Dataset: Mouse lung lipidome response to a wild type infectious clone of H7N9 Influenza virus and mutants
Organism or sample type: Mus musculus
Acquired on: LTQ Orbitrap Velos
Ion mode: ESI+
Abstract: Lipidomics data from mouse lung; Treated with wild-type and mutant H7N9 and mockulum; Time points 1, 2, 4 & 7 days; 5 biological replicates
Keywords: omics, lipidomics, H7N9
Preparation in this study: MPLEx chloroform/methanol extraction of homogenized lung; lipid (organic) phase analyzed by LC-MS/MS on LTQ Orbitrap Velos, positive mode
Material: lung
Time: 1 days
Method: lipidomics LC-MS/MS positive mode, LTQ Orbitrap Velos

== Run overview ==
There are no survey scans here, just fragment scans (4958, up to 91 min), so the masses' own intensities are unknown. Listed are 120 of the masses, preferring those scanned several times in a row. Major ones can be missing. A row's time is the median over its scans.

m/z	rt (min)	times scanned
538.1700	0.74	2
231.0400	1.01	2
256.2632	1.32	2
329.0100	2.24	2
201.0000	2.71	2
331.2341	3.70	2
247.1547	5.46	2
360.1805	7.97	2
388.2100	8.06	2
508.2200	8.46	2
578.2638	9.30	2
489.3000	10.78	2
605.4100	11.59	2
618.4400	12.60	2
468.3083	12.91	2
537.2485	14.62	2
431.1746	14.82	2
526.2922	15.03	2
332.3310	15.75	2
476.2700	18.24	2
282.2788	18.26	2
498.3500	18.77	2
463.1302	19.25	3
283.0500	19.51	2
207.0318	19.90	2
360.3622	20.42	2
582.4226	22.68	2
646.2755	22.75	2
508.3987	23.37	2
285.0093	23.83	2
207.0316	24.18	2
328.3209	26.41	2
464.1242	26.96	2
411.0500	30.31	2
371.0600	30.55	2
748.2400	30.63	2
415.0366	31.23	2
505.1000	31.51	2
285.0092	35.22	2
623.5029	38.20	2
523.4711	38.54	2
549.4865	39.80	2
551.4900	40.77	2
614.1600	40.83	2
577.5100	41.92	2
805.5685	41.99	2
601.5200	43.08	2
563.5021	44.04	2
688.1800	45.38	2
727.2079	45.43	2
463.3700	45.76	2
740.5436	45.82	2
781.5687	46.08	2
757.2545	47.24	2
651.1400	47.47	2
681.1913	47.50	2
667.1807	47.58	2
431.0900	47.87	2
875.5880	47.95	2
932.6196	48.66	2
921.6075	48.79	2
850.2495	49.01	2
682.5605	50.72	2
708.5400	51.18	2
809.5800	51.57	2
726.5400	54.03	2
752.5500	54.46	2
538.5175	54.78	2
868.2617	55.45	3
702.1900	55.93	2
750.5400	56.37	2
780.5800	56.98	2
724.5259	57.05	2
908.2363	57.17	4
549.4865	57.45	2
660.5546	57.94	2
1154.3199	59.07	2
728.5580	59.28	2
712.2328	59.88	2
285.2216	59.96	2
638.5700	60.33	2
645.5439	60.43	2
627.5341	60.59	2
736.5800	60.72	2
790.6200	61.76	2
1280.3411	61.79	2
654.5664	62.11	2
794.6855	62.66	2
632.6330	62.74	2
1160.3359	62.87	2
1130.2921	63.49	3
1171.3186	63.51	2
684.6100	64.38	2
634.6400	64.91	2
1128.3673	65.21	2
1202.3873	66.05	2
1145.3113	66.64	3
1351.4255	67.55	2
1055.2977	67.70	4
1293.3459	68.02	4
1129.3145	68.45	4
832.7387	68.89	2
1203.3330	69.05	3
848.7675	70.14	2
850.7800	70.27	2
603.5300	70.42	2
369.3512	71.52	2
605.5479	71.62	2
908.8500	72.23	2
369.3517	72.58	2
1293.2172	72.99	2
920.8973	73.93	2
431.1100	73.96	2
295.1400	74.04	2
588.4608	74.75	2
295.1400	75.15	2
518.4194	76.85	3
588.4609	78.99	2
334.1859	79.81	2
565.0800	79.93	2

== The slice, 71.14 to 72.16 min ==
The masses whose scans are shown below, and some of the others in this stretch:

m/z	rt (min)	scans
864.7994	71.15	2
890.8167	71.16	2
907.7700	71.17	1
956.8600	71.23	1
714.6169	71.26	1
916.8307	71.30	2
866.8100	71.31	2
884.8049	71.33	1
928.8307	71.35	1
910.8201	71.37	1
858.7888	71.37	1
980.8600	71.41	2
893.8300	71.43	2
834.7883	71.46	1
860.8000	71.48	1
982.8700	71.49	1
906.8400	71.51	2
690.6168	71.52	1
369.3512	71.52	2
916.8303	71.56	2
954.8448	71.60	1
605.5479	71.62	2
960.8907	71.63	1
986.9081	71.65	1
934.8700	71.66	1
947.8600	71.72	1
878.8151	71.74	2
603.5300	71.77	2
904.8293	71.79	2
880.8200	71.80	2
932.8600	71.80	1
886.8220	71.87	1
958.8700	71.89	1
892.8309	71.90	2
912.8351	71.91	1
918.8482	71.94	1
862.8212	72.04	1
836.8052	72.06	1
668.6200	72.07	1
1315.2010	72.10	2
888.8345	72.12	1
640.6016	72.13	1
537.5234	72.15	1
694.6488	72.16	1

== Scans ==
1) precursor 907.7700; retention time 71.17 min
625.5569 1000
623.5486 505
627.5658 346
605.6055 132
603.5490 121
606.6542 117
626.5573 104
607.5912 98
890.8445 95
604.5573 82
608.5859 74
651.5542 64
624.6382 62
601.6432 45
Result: Ion C57H104NaO6+, likely [M+Na]+ of C57H104O6; structure open. Estimated probability 0.91. Likely class: Glycerolipids. A better scan would help confirm this.

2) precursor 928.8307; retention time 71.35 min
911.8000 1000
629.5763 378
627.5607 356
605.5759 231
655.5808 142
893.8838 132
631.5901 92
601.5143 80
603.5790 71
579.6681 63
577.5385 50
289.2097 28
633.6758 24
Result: Best ion formula, uncertain: C59H110NO6+. A better scan would help confirm this.

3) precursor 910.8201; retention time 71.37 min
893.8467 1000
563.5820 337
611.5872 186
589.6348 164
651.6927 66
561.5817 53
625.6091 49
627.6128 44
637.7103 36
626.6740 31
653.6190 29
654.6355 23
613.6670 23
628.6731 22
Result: Best ion formula, uncertain: C59H108NO5+. A better scan would help confirm this.

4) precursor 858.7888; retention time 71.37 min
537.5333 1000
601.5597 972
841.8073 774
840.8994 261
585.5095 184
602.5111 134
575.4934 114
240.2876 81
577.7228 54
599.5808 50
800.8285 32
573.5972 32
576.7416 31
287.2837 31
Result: Best ion formula, uncertain: C55H104NO5+. A better scan would help confirm this.

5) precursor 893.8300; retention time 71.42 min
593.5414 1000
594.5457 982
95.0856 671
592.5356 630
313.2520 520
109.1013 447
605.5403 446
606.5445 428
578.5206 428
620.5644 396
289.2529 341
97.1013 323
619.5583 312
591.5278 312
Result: Best ion formula, uncertain: C55H109N2O6+. This ion alone may not settle the call. Estimated probability 0.76.

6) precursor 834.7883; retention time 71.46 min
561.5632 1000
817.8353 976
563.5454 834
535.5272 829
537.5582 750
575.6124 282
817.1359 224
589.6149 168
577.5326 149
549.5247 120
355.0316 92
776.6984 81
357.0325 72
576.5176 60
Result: Best ion formula, uncertain: C53H104NO5+.

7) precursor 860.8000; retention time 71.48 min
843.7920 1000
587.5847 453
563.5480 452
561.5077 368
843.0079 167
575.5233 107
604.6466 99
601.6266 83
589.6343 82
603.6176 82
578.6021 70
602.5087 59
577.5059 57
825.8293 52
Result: Best ion formula, uncertain: C55H106NO5+. A better scan would help confirm this.

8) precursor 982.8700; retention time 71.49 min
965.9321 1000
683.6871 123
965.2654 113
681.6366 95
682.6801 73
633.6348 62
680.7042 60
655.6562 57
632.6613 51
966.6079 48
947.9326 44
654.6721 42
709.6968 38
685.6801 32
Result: Best ion formula, uncertain: C63H114NO6+. The selected precursor is its M+2 isotope peak.

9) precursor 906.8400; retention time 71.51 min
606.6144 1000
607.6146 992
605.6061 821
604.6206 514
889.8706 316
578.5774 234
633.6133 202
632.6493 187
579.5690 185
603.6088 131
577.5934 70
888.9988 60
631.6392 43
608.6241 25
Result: Best ion formula, uncertain: C57H110NO6+. The selected precursor is its M+2 isotope peak.

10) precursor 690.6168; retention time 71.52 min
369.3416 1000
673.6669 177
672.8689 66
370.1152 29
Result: Best ion formula, uncertain: C47H80NO2+. A better scan would help confirm this.

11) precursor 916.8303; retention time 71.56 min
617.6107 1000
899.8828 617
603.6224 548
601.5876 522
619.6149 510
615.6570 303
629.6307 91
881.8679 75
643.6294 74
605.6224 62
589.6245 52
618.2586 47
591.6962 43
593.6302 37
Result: Best ion formula, uncertain: C58H110NO6+. A better scan would help confirm this.

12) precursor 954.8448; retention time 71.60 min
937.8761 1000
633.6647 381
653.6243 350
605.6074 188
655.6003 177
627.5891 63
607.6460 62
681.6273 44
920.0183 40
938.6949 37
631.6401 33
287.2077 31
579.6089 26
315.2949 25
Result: Best ion formula, uncertain: C61H112NO6+.

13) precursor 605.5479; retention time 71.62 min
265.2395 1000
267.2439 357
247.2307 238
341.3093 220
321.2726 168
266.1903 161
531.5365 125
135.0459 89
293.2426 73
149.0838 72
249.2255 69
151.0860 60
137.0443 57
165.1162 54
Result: Best ion formula, uncertain: C39H73O4+. A better scan would help confirm this.

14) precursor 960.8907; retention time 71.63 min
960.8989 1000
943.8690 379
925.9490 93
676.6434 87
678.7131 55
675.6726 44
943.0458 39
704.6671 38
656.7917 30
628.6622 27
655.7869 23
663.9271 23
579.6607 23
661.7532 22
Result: Ion formula C61H118NO6+; adduct and structure open. A better scan would help confirm this. Estimated probability 0.93.

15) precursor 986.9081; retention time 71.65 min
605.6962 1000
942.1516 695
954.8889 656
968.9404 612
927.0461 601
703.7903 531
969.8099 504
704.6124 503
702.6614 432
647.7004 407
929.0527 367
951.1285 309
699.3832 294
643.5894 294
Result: Best ion formula, uncertain: C63H120NO6+.

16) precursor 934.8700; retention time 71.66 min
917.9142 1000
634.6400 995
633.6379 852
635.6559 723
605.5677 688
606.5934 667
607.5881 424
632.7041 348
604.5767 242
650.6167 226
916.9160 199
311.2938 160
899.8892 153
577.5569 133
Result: Best ion formula, uncertain: C59H114NO6+. The selected precursor is its M+2 isotope peak.

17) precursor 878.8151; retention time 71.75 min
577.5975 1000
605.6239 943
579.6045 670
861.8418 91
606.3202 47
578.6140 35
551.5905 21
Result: Best ion formula, uncertain: C55H108NO6+.

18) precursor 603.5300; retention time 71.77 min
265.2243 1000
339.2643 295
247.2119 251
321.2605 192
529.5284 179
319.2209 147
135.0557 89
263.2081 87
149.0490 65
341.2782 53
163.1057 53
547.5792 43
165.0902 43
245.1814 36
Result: Ion formula C39H71O4+; adduct and structure open. A better scan would help confirm this. Some main peaks are unassigned, so the spectrum may be mixed.

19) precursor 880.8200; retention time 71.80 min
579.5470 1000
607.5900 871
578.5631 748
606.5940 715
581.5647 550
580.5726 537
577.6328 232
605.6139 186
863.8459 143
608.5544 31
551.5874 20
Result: Best ion formula, uncertain: C55H108NO6+. The selected precursor is its M+2 isotope peak.

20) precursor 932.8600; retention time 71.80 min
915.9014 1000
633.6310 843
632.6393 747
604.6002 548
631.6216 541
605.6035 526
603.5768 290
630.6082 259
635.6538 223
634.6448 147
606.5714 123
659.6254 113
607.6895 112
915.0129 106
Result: Best ion formula, uncertain: C59H114NO6+.

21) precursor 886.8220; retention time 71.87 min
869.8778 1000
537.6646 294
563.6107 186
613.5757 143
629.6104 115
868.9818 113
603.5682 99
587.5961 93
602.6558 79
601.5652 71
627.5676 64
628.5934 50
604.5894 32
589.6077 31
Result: Best ion formula, uncertain: C57H108NO5+. This ion alone may not settle the call.

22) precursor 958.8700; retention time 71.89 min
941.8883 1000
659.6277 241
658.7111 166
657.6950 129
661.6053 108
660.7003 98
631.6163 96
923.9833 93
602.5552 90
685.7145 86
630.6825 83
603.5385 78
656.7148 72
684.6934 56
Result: Best ion formula, uncertain: C61H114NO6+. The selected precursor is its M+2 isotope peak.

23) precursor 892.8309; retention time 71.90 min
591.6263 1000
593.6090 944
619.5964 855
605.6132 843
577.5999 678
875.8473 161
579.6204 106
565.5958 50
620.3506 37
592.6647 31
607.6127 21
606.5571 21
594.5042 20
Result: Best ion formula, uncertain: C56H110NO6+.

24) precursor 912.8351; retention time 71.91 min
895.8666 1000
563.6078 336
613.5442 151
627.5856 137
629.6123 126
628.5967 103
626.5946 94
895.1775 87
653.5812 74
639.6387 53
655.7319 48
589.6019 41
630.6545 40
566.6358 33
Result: Best ion formula, uncertain: C59H110NO5+. A better scan would help confirm this.

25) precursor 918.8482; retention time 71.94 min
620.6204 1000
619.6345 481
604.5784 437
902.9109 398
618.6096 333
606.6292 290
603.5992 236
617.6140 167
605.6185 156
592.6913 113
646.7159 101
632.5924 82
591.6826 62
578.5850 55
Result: Best ion formula, uncertain: C58H112NO6+.

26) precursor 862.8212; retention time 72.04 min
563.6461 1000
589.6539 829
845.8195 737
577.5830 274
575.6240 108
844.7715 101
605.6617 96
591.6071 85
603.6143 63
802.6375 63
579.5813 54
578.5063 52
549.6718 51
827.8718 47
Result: Best ion formula, uncertain: C55H108NO5+. Estimated probability 0.68.
Candidates for C55H107NO5 [M+H]+, with the chance of each: CCCCCCCCCCCCCCCCCCCCCCCC=CC(O)C(CO)NC(=O)CCCCCCCCCCCCOC(=O)CCCCCCCCCCCCC 0.03; CCCCCCCCCCCCCCCCCCCCCCC=CC(O)C(CO)NC(=O)CCCCCCCCCCCCCOC(=O)CCCCCCCCCCCCC 0.03; CCCCCCCCCCCCCCCCCCCCCCCCC=CC(O)C(CO)NC(=O)CCCCCCCCCCCOC(=O)CCCCCCCCCCCCC 0.03; CCCCCCCCCC=CC(O)C(CO)NC(=O)CCCCCCCCCCCCCCCCCCCCCCCCCCOC(=O)CCCCCCCCCCCCC 0.03; none of these 0.88

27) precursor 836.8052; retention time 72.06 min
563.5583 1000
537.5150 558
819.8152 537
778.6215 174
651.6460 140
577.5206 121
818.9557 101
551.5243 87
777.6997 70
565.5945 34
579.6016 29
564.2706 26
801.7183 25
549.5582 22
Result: Best ion formula, uncertain: C53H106NO5+. A better scan would help confirm this.

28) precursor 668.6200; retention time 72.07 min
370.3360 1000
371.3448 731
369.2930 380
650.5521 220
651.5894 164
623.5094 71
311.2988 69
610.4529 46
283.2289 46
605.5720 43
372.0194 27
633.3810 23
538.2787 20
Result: Best ion formula, uncertain: C41H82NO5+. A better scan would help confirm this. Some main peaks are unassigned, so the spectrum may be mixed.

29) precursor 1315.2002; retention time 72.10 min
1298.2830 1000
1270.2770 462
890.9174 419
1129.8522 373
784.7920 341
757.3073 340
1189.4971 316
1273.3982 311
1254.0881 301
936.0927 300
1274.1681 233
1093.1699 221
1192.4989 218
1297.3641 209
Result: Best ion formula, uncertain: C90H156NO4+. This ion alone may not settle the call. Some main peaks are unassigned, so the spectrum may be mixed.

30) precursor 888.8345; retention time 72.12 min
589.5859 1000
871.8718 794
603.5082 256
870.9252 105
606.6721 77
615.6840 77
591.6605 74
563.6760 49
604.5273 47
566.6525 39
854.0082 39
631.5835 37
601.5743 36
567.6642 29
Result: Best ion formula, uncertain: C57H110NO5+. A better scan would help confirm this.

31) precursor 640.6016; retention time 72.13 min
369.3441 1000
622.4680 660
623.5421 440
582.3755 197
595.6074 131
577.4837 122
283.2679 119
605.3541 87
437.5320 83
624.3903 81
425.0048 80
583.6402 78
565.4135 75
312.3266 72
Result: Best ion formula, uncertain: C43H78NO2+. Some main peaks are unassigned, so the spectrum may be mixed.

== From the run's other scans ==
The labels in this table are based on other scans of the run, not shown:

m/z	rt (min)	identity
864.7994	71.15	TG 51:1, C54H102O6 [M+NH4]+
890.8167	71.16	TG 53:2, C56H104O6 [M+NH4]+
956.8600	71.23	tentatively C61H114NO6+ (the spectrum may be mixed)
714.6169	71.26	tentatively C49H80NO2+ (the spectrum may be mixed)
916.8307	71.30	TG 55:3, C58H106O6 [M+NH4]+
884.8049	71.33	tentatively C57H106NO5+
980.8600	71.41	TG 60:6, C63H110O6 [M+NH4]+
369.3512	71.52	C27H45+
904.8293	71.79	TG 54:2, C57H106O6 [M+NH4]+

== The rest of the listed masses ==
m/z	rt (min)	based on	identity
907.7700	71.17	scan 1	probably C57H104O6 [M+Na]+
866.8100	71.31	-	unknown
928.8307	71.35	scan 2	tentatively C59H110NO6+
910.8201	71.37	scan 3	tentatively C59H108NO5+
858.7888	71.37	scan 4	tentatively C55H104NO5+
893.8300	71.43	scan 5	tentatively C55H109N2O6+
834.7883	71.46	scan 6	tentatively C53H104NO5+
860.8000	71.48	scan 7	tentatively C55H106NO5+
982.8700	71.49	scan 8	perhaps an isotope peak of C63H114NO6+
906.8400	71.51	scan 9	perhaps an isotope peak of C57H110NO6+
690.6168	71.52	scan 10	tentatively C47H80NO2+
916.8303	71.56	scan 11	tentatively C58H110NO6+
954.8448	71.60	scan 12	tentatively C61H112NO6+
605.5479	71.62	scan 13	tentatively C39H73O4+
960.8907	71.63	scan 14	probably C61H118NO6+
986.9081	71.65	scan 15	tentatively C63H120NO6+
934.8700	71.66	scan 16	perhaps an isotope peak of C59H114NO6+
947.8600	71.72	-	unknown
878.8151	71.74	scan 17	tentatively C55H108NO6+
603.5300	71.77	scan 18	probably C39H71O4+ (the spectrum may be mixed)
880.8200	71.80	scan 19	perhaps an isotope peak of C55H108NO6+
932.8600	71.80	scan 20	tentatively C59H114NO6+
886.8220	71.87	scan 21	tentatively C57H108NO5+
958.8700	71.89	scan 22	perhaps an isotope peak of C61H114NO6+
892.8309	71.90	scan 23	tentatively C56H110NO6+
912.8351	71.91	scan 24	tentatively C59H110NO5+
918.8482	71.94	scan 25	tentatively C58H112NO6+
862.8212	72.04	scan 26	tentatively C55H108NO5+
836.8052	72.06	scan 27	tentatively C53H106NO5+
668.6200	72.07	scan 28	tentatively C41H82NO5+ (the spectrum may be mixed)
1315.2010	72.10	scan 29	tentatively C90H156NO4+ (the spectrum may be mixed)
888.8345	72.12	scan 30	tentatively C57H110NO5+
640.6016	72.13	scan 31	tentatively C43H78NO2+ (the spectrum may be mixed)
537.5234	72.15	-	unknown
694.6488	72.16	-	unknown